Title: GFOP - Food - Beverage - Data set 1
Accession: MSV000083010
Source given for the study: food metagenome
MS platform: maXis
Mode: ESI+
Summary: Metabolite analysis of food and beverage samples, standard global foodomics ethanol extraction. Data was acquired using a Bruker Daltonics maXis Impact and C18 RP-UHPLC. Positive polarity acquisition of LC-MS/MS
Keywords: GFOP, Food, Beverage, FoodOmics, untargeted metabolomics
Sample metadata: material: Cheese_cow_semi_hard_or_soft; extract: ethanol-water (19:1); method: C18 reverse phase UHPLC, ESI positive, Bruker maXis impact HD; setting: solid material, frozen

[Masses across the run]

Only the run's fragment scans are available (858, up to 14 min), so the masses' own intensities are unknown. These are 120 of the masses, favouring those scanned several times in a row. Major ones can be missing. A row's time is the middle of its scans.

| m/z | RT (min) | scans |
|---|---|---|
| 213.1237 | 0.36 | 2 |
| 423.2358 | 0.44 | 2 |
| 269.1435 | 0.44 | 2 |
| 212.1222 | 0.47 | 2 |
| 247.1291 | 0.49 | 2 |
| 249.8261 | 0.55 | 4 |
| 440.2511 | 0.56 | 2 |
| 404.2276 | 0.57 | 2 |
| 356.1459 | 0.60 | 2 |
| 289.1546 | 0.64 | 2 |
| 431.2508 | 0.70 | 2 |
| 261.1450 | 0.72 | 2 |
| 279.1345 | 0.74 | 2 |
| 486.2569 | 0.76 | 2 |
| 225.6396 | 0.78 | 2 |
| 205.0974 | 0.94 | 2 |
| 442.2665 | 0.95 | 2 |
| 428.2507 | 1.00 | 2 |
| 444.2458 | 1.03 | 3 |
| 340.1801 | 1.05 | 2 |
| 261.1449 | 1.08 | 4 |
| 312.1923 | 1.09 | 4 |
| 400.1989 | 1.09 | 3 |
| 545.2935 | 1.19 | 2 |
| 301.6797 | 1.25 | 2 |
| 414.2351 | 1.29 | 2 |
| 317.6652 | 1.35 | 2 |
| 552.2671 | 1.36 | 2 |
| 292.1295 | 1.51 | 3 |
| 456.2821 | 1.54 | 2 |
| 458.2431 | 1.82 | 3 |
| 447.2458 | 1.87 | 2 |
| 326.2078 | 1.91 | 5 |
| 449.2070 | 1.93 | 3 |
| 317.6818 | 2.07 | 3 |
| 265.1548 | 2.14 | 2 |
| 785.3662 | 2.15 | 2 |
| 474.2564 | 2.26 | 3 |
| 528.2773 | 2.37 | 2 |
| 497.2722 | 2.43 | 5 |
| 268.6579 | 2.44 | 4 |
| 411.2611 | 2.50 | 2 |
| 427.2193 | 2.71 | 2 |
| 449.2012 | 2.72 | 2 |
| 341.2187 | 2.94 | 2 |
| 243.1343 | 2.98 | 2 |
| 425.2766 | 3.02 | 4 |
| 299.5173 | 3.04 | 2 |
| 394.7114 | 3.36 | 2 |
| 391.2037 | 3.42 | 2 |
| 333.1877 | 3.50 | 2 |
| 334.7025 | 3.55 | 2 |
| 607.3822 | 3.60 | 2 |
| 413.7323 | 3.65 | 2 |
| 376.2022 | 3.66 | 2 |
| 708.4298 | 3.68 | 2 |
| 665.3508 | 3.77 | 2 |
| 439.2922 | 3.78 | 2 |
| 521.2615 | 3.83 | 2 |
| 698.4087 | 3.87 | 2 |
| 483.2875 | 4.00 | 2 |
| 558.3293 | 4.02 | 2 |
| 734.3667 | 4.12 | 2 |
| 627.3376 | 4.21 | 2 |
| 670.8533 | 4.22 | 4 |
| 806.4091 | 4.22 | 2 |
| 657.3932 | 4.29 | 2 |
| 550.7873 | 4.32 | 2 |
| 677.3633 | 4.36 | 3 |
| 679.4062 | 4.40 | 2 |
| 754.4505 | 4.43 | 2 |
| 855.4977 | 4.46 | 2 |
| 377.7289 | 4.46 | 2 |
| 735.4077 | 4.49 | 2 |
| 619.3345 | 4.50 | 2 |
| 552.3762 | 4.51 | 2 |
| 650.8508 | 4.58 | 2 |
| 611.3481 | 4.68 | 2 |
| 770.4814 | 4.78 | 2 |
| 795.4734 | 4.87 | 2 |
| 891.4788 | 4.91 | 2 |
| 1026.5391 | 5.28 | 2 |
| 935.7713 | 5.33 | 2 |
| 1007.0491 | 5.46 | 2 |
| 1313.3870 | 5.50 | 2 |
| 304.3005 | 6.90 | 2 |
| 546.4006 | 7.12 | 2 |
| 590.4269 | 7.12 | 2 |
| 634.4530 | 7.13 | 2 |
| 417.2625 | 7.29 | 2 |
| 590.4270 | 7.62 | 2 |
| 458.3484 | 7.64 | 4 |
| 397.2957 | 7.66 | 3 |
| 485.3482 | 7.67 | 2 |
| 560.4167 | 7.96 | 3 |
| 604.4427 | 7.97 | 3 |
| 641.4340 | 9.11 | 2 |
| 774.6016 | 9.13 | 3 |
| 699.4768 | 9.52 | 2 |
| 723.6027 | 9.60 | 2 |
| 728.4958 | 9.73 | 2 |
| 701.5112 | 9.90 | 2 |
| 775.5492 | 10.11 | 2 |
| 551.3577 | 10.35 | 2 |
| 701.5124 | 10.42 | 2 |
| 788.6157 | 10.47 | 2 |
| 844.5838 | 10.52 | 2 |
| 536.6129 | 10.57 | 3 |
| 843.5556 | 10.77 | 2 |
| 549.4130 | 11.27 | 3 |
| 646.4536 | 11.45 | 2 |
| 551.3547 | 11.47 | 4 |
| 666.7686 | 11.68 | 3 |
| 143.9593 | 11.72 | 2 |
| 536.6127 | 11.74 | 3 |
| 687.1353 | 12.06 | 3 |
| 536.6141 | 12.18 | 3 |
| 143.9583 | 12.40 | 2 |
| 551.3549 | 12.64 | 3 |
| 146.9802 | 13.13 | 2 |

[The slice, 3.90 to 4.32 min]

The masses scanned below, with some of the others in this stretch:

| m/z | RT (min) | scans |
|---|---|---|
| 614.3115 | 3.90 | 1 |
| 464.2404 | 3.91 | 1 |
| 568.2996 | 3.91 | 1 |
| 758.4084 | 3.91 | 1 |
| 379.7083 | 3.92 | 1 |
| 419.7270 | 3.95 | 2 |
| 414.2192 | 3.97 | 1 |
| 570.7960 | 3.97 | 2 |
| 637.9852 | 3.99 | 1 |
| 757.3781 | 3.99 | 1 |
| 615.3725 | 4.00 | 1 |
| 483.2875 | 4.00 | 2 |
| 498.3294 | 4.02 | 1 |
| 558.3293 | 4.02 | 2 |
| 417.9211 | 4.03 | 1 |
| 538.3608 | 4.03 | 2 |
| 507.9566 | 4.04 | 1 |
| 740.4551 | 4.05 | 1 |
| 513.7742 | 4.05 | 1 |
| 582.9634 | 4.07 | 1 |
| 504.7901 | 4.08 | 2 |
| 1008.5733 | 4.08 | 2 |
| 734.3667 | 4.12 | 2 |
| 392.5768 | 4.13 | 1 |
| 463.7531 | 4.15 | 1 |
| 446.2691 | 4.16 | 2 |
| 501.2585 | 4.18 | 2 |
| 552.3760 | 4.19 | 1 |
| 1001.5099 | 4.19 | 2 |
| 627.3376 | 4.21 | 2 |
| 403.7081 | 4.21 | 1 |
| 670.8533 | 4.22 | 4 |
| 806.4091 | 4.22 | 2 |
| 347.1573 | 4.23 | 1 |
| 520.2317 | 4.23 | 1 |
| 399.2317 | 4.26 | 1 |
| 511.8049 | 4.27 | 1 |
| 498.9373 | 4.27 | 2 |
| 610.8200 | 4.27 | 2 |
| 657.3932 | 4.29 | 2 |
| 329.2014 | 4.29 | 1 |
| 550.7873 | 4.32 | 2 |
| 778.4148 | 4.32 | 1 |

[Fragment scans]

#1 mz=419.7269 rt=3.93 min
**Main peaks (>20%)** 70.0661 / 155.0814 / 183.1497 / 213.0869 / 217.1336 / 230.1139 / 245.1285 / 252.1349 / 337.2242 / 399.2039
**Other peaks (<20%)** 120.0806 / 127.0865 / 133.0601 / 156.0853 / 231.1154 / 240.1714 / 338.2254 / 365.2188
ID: Small ions: 155.0814 C7H11N2O2+, 127.0865 C6H11N2O+, 120.0806 C8H10N+.

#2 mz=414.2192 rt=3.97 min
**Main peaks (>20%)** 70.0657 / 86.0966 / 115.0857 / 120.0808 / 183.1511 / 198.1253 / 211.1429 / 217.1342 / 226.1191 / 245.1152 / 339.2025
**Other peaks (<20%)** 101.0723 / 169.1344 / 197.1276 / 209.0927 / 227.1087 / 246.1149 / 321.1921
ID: Small ions: 120.0808 C8H10N+, 86.0966 C5H12N+. Possible markers: 120.0808 (phenylalanine immonium), 86.0966 (leucine or isoleucine immonium).

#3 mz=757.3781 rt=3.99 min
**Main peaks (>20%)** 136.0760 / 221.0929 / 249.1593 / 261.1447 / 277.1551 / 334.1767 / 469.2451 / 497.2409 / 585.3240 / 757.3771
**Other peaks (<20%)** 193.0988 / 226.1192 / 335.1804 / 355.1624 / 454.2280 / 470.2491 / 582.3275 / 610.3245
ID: Tentatively CC(C)CC(NC(=O)C(N)Cc1ccc(O)cc1)C(=O)NCC(=O)NC(Cc1ccc(O)cc1)C(=O)NC(CC(C)C)C(=O)NC(CCC(=O)O)C(=O)O or a related isomer (C37H52N6O11, [M+H]+). (p = 0.66). Class: Polypeptides.
Assigned peaks:
757.3771 C37H53N6O11+ precursor
610.3245 C32H44N5O7+
585.3240 C26H45N6O9+
469.2451 C25H33N4O5+
454.2280 C19H36NO11+
334.1767 C17H24N3O4+
277.1551 C15H21N2O3+
261.1447 C11H21N2O5+
249.1593 C14H21N2O2+
226.1192 C10H16N3O3+
221.0929 C11H13N2O3+
136.0760 C8H10NO+

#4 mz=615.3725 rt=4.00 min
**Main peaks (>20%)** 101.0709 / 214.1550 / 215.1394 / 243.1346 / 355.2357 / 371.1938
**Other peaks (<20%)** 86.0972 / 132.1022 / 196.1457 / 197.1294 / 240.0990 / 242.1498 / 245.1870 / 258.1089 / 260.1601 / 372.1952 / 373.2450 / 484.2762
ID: Tentatively CC(C)CC(N)C(=O)NC(CCC(=O)O)C(=O)NC(CCC(N)=O)C(=O)NC(CC(C)C)C(=O)NC(CC(C)C)C(=O)O or a related isomer (C28H50N6O9, [M+H]+). (p = 0.51).
Assigned peaks:
484.2762 C22H38N5O7+
373.2450 C17H33N4O5+
371.1938 C18H29NO7+•
355.2357 C19H33NO5+•
260.1601 C11H22N3O4+
258.1089 C10H16N3O5+
242.1498 C11H20N3O3+
240.0990 C12H16O5+•
215.1394 C10H19N2O3+
214.1550 C10H20N3O2+
197.1294 C10H17N2O2+
132.1022 C6H14NO2+
101.0709 C4H9N2O+
86.0972 C5H12N+
Chance of each structure for C28H50N6O9 [M+H]+:
CC(C)CC(N)C(=O)NC(CCC(=O)O)C(=O)NC(CCC(N)=O)C(=O)NC(CC(C)C)C(=O)NC(CC(C)C)C(=O)O, p=0.21
other, p=0.79

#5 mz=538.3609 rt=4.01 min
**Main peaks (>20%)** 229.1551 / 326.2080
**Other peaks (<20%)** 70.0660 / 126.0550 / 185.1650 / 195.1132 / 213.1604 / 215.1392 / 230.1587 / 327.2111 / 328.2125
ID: Ion C27H48N5O6+, likely [M+H]+ of C27H47N5O6; structure open. (p = 0.99). Class: Polypeptides.
Assigned peaks:
326.2080 C16H28N3O4+
229.1551 C11H21N2O3+
213.1604 C11H21N2O2+
185.1650 C10H21N2O+

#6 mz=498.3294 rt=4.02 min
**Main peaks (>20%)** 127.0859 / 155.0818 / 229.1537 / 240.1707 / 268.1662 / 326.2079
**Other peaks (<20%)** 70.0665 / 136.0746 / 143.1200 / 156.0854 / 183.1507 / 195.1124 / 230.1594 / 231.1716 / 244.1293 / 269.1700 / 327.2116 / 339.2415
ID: Ion C24H44N5O6+, likely [M+H]+ of C24H43N5O6; structure open. (p = 0.88). Class: Polypeptides. This scan alone may not settle the call.
Assigned peaks:
339.2415 C19H33NO4+•
326.2079 C16H28N3O4+
268.1662 C13H22N3O3+
244.1293 C10H18N3O4+
240.1707 C12H22N3O2+
229.1537 C11H21N2O3+
195.1124 C10H15N2O2+
155.0818 C7H11N2O2+
136.0746 C6H8N4+•
127.0859 C6H11N2O+

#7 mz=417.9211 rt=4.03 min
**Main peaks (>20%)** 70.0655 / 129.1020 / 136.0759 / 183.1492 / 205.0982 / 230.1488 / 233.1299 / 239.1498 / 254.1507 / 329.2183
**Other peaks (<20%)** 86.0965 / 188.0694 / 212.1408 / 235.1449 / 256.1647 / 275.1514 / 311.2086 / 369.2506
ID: Small ions: 136.0759 C8H10NO+, 129.1020 C6H13N2O+, 86.0965 C5H12N+, 70.0655 C4H8N+. Possible markers: 136.0759 (tyrosine immonium), 86.0965 (leucine or isoleucine immonium), 70.0655 (proline immonium).

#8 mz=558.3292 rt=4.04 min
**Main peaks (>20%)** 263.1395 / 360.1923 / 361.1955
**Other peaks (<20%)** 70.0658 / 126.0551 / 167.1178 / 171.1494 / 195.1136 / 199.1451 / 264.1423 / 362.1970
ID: Likely CC(C)C(N)C(=O)NC(C(=O)N1CCCC1C(=O)N1CCCC1C(=O)NC(Cc1ccccc1)C(=O)O)C(C)C or a close isomer (C29H43N5O6, [M+H]+). (p = 0.79).
Assigned peaks:
360.1923 C19H26N3O4+
263.1395 C14H19N2O3+
199.1451 C10H19N2O2+
195.1136 C10H15N2O2+
171.1494 C9H19N2O+
126.0551 C6H8NO2+
70.0658 C4H8N+

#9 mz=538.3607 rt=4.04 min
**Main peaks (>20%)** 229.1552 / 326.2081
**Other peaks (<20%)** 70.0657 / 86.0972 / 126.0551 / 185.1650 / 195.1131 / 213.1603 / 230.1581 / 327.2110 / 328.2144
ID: Ion C27H48N5O6+, likely [M+H]+ of C27H47N5O6; structure open. (p = 0.99). Class: Polypeptides.
Assigned peaks:
326.2081 C16H28N3O4+
229.1552 C11H21N2O3+
213.1603 C11H21N2O2+
185.1650 C10H21N2O+

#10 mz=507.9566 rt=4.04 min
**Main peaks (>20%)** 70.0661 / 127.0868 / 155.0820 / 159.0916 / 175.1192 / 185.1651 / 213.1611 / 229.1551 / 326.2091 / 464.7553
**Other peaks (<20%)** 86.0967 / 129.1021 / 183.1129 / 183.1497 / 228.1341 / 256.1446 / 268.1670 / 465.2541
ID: Small ions: 159.0916 C10H11N2+, 155.0820 C7H11N2O2+, 129.1021 C6H13N2O+, 127.0868 C6H11N2O+, 86.0967 C5H12N+. Possible markers: 159.0916 (tryptophan immonium).

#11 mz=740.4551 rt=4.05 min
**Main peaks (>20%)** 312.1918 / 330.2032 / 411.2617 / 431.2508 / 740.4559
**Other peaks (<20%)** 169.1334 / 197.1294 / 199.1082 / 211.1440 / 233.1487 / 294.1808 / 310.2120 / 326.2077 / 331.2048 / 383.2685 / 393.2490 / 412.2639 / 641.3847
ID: Tentatively CCC(C)C(NC(=O)C1CCCN1C(=O)C(N)C(C)C)C(=O)NC(C(=O)N1CCCC1C(=O)NC(C(=O)NC(CC(C)C)C(=O)O)C(C)O)C(C)O or a related isomer (C35H61N7O10, [M+H]+). (p = 0.51).
Assigned peaks:
740.4559 C35H62N7O10+ precursor
431.2508 C19H35N4O7+
383.2685 C24H35N2O2+
326.2077 C16H28N3O4+
312.1918 C15H26N3O4+
310.2120 C16H28N3O3+
294.1808 C15H24N3O3+
233.1487 C10H21N2O4+
211.1440 C11H19N2O2+
199.1082 C9H15N2O3+
197.1294 C10H17N2O2+
169.1334 C9H17N2O+
Chance of each structure for C35H61N7O10 [M+H]+:
CCC(C)C(NC(=O)C1CCCN1C(=O)C(N)C(C)C)C(=O)NC(C(=O)N1CCCC1C(=O)NC(C(=O)NC(CC(C)C)C(=O)O)C(C)O)C(C)O, p=0.14
other, p=0.86

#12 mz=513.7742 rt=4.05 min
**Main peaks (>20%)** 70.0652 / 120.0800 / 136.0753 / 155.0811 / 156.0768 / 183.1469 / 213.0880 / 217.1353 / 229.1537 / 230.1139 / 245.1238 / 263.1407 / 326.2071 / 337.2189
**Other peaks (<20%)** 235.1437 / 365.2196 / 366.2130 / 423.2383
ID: Small ions: 156.0768 C6H10N3O2+, 155.0811 C7H11N2O2+, 136.0753 C8H10NO+, 70.0652 C4H8N+. Possible markers: 136.0753 (tyrosine immonium), 70.0652 (proline immonium).

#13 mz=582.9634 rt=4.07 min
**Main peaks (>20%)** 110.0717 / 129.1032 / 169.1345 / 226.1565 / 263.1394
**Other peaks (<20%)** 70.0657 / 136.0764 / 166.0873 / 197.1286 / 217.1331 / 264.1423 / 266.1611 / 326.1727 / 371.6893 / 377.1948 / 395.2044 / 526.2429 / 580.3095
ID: Small ions: 110.0717 C5H8N3+. Possible markers: 110.0717 (histidine immonium).

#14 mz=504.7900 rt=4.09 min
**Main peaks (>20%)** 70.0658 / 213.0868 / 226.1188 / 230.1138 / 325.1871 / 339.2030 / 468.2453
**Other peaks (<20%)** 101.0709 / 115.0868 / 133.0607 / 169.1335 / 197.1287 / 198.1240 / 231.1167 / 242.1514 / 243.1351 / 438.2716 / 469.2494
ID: Small ions: 169.1335 C9H17N2O+, 115.0868 C5H11N2O+, 101.0709 C4H9N2O+.

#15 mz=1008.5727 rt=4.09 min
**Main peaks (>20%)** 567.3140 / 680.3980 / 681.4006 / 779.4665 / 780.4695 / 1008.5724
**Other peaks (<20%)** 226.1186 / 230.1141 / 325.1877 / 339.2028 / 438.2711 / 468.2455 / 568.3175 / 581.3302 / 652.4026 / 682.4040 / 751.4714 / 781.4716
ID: Tentatively CCC(C)C(NC(=O)C(CCC(=O)O)NC(=O)C(CC(C)C)NC(=O)C(CCC(N)=O)NC(=O)C1CCCN1C(=O)C(N)C(C)C)C(=O)NC(C(=O)N1CCCC1C(=O)NC(CC(N)=O)C(=O)O)C(C)C or a related isomer (C46H77N11O14, [M+H]+). (p = 0.64).
Assigned peaks:
1008.5724 C46H78N11O14+ precursor
339.2028 C16H27N4O4+
226.1186 C10H16N3O3+

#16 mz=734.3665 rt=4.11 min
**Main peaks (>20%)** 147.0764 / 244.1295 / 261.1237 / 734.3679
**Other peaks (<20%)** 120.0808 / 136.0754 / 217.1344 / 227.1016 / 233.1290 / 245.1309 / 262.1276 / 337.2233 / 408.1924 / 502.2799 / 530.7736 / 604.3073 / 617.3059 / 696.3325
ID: Small ions: 147.0764 C5H11N2O3+, 136.0754 C8H10NO+, 120.0808 C8H10N+.

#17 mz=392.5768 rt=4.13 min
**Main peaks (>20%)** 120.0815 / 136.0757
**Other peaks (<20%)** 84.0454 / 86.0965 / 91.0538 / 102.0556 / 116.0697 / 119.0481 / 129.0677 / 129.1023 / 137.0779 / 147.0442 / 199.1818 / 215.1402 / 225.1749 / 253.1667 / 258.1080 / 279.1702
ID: Small ions: 136.0757 C8H10NO+, 129.1023 C6H13N2O+, 91.0538 C7H7+, 86.0965 C5H12N+. Possible markers: 136.0757 (tyrosine immonium), 86.0965 (leucine or isoleucine immonium).

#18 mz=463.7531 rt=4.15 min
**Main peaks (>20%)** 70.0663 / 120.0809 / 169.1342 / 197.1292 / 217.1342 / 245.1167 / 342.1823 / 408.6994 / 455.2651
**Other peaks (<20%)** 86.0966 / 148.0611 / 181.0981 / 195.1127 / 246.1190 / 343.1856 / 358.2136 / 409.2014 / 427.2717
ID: Small ions: 120.0809 C8H10N+, 86.0966 C5H12N+. Possible markers: 120.0809 (phenylalanine immonium).

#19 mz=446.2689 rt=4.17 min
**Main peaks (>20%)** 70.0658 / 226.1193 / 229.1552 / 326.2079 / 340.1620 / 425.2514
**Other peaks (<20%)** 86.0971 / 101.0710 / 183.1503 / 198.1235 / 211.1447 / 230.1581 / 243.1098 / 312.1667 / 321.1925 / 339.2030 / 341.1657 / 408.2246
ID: Small ions: 101.0710 C4H9N2O+.

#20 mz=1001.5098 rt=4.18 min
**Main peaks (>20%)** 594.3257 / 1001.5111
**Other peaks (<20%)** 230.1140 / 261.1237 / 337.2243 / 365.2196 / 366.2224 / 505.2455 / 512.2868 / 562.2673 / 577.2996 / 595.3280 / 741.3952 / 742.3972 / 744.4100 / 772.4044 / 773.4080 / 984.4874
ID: Tentatively CCC(C)C(NC(=O)C1CCCN1C(=O)CNC(=O)C1CCCN1C(=O)C(Cc1ccccc1)NC(=O)C1CCCN1C(=O)C(N)Cc1ccc(O)cc1)C(=O)N1CCCC1C(=O)NC(CC(N)=O)C(=O)O or a related isomer (C50H68N10O12, [M+H]+). (p = 0.51).
Assigned peaks:
1001.5111 C50H69N10O12+ precursor
365.2196 C19H25N8+
337.2243 C17H29N4O3+
261.1237 C14H17N2O3+
Chance of each structure for C50H68N10O12 [M+H]+:
CCC(C)C(NC(=O)C1CCCN1C(=O)CNC(=O)C1CCCN1C(=O)C(Cc1ccccc1)NC(=O)C1CCCN1C(=O)C(N)Cc1ccc(O)cc1)C(=O)N1CCCC1C(=O)NC(CC(N)=O)C(=O)O, p=0.26
other, p=0.74

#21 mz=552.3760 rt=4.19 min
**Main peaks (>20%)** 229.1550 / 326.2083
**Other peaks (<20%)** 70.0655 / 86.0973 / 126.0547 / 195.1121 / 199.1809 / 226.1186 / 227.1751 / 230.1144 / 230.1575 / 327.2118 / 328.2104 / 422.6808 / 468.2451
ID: Ion C28H50N5O6+, likely [M+H]+ of C28H49N5O6; structure open. (p = 0.98). Class: Polypeptides.
Assigned peaks:
326.2083 C16H28N3O4+
230.1144 C9H16N3O4+
229.1550 C11H21N2O3+
226.1186 C10H16N3O3+
199.1809 C11H23N2O+

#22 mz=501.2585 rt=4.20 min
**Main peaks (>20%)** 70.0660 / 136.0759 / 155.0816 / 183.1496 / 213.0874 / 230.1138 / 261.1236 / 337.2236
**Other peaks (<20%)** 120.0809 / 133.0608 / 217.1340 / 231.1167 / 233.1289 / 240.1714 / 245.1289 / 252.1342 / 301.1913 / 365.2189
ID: Small ions: 155.0816 C7H11N2O2+, 136.0759 C8H10NO+, 120.0809 C8H10N+. Possible markers: 136.0759 (tyrosine immonium).

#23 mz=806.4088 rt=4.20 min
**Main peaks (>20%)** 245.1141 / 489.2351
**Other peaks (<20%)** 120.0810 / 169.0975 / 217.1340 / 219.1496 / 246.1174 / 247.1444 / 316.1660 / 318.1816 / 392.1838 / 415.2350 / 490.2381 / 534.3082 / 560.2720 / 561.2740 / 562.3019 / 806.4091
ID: Tentatively CC(NC(=O)C(NC(=O)C(N)Cc1ccccc1)C(C)C)C(=O)N1CCCC1C(=O)NC(Cc1ccccc1)C(=O)N1CCCC1C(=O)NC(CCC(=O)O)C(=O)O or a related isomer (C41H55N7O10, [M+H]+). (p = 0.60).
Assigned peaks:
806.4091 C41H56N7O10+ precursor
560.2720 C27H38N5O8+
534.3082 C30H40N5O4+
489.2351 C24H33N4O7+
392.1838 C20H22N7O2+
318.1816 C17H24N3O3+
316.1660 C17H22N3O3+
247.1444 C14H19N2O2+
219.1496 C13H19N2O+
217.1340 C13H17N2O+
169.0975 C8H13N2O2+
120.0810 C8H10N+

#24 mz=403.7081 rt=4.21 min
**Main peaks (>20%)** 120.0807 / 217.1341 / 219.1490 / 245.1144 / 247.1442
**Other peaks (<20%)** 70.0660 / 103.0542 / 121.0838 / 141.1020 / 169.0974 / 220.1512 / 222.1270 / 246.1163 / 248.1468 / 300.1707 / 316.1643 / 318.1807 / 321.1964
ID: Small ions: 169.0974 C8H13N2O2+, 141.1020 C7H13N2O+, 120.0807 C8H10N+. Possible markers: 120.0807 (phenylalanine immonium).

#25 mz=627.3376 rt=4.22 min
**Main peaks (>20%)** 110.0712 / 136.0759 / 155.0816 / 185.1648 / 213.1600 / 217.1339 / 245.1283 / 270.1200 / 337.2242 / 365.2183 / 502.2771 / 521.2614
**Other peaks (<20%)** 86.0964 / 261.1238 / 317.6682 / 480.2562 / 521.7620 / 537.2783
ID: Small ions: 155.0816 C7H11N2O2+, 136.0759 C8H10NO+, 110.0712 C5H8N3+, 86.0964 C5H12N+. Possible markers: 136.0759 (tyrosine immonium), 110.0712 (histidine immonium), 86.0964 (leucine or isoleucine immonium).

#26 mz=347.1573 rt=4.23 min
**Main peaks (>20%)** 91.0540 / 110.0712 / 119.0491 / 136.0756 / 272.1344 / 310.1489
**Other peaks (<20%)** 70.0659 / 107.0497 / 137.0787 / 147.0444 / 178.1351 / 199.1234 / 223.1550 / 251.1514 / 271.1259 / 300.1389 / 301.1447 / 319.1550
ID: Small ions: 136.0756 C8H10NO+, 110.0712 C5H8N3+, 91.0540 C7H7+. Possible markers: 136.0756 (tyrosine immonium), 110.0712 (histidine immonium), 91.0540 (benzyl or tropylium).

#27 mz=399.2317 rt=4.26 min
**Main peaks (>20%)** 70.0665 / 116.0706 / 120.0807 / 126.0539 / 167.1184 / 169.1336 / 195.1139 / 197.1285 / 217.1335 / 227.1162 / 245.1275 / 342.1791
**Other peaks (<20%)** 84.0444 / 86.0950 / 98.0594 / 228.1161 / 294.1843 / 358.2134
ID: Small ions: 169.1336 C9H17N2O+, 167.1184 C9H15N2O+, 120.0807 C8H10N+, 116.0706 C5H10NO2+, 84.0444 C4H6NO+. Possible markers: 120.0807 (phenylalanine immonium), 84.0444 (glutamate or glutamine fragment).

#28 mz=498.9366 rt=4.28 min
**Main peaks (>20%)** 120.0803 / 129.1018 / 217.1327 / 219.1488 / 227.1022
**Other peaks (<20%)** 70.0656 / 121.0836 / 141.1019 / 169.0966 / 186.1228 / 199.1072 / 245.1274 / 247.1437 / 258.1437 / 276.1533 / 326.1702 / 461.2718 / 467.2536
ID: Small ions: 141.1019 C7H13N2O+, 129.1018 C6H13N2O+, 120.0803 C8H10N+, 70.0656 C4H8N+. Possible markers: 120.0803 (phenylalanine immonium).

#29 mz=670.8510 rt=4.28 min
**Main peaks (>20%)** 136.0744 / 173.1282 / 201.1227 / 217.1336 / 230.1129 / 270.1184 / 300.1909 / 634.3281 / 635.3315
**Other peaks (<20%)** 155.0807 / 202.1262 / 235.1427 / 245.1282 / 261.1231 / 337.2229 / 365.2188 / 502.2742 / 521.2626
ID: Small ions: 173.1282 C8H17N2O2+.

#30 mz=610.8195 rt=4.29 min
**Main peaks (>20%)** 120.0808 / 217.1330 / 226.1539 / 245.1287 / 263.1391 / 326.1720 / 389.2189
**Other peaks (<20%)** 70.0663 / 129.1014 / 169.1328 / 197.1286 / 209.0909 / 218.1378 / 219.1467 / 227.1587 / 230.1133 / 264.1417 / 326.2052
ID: Small ions: 120.0808 C8H10N+. Possible markers: 120.0808 (phenylalanine immonium).

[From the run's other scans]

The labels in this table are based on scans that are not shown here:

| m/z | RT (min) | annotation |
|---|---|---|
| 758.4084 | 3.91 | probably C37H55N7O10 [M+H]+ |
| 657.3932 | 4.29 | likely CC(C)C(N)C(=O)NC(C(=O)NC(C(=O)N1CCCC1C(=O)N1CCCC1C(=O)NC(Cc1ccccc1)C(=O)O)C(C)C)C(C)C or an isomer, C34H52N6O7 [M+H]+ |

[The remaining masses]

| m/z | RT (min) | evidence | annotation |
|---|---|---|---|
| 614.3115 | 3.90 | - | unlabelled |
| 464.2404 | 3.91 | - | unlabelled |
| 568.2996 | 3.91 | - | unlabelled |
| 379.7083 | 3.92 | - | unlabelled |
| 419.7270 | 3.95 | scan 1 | unlabelled |
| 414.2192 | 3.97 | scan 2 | unlabelled |
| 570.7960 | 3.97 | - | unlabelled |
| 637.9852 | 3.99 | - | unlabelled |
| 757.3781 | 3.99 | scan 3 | tentatively CC(C)CC(NC(=O)C(N)Cc1ccc(O)cc1)C(=O)NCC(=O)NC(Cc1ccc(O)cc1)C(=O)NC(CC(C)C)C(=O)NC(CCC(=O)O)C(=O)O or an isomer, C37H52N6O11 [M+H]+ |
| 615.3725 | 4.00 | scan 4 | tentatively CC(C)CC(N)C(=O)NC(CCC(=O)O)C(=O)NC(CCC(N)=O)C(=O)NC(CC(C)C)C(=O)NC(CC(C)C)C(=O)O or an isomer, C28H50N6O9 [M+H]+ |
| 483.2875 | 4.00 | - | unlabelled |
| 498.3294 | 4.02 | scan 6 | probably C24H43N5O6 [M+H]+ |
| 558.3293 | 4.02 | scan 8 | likely CC(C)C(N)C(=O)NC(C(=O)N1CCCC1C(=O)N1CCCC1C(=O)NC(Cc1ccccc1)C(=O)O)C(C)C or an isomer, C29H43N5O6 [M+H]+ |
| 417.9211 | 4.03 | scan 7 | unlabelled |
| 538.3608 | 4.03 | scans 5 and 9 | probably C27H47N5O6 [M+H]+ |
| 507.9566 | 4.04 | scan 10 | unlabelled |
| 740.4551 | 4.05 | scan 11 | tentatively CCC(C)C(NC(=O)C1CCCN1C(=O)C(N)C(C)C)C(=O)NC(C(=O)N1CCCC1C(=O)NC(C(=O)NC(CC(C)C)C(=O)O)C(C)O)C(C)O or an isomer, C35H61N7O10 [M+H]+ |
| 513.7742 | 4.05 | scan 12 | unlabelled |
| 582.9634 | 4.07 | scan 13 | unlabelled |
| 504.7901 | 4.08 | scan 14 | unlabelled |
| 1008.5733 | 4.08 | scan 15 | tentatively CCC(C)C(NC(=O)C(CCC(=O)O)NC(=O)C(CC(C)C)NC(=O)C(CCC(N)=O)NC(=O)C1CCCN1C(=O)C(N)C(C)C)C(=O)NC(C(=O)N1CCCC1C(=O)NC(CC(N)=O)C(=O)O)C(C)C or an isomer, C46H77N11O14 [M+H]+ |
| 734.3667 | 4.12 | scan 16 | unlabelled |
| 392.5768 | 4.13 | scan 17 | unlabelled |
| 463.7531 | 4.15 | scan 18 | unlabelled |
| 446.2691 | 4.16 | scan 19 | unlabelled |
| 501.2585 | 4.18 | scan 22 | unlabelled |
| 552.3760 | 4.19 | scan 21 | probably C28H49N5O6 [M+H]+ |
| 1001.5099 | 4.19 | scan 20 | tentatively CCC(C)C(NC(=O)C1CCCN1C(=O)CNC(=O)C1CCCN1C(=O)C(Cc1ccccc1)NC(=O)C1CCCN1C(=O)C(N)Cc1ccc(O)cc1)C(=O)N1CCCC1C(=O)NC(CC(N)=O)C(=O)O or an isomer, C50H68N10O12 [M+H]+ |
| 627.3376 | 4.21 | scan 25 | unlabelled |
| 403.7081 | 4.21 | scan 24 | unlabelled |
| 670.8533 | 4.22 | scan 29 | unlabelled |
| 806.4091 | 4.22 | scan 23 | tentatively CC(NC(=O)C(NC(=O)C(N)Cc1ccccc1)C(C)C)C(=O)N1CCCC1C(=O)NC(Cc1ccccc1)C(=O)N1CCCC1C(=O)NC(CCC(=O)O)C(=O)O or an isomer, C41H55N7O10 [M+H]+ |
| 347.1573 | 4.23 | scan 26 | unlabelled |
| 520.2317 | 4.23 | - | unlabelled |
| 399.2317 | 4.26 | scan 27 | unlabelled |
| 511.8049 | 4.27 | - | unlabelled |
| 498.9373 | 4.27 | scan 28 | unlabelled |
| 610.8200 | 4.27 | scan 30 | unlabelled |
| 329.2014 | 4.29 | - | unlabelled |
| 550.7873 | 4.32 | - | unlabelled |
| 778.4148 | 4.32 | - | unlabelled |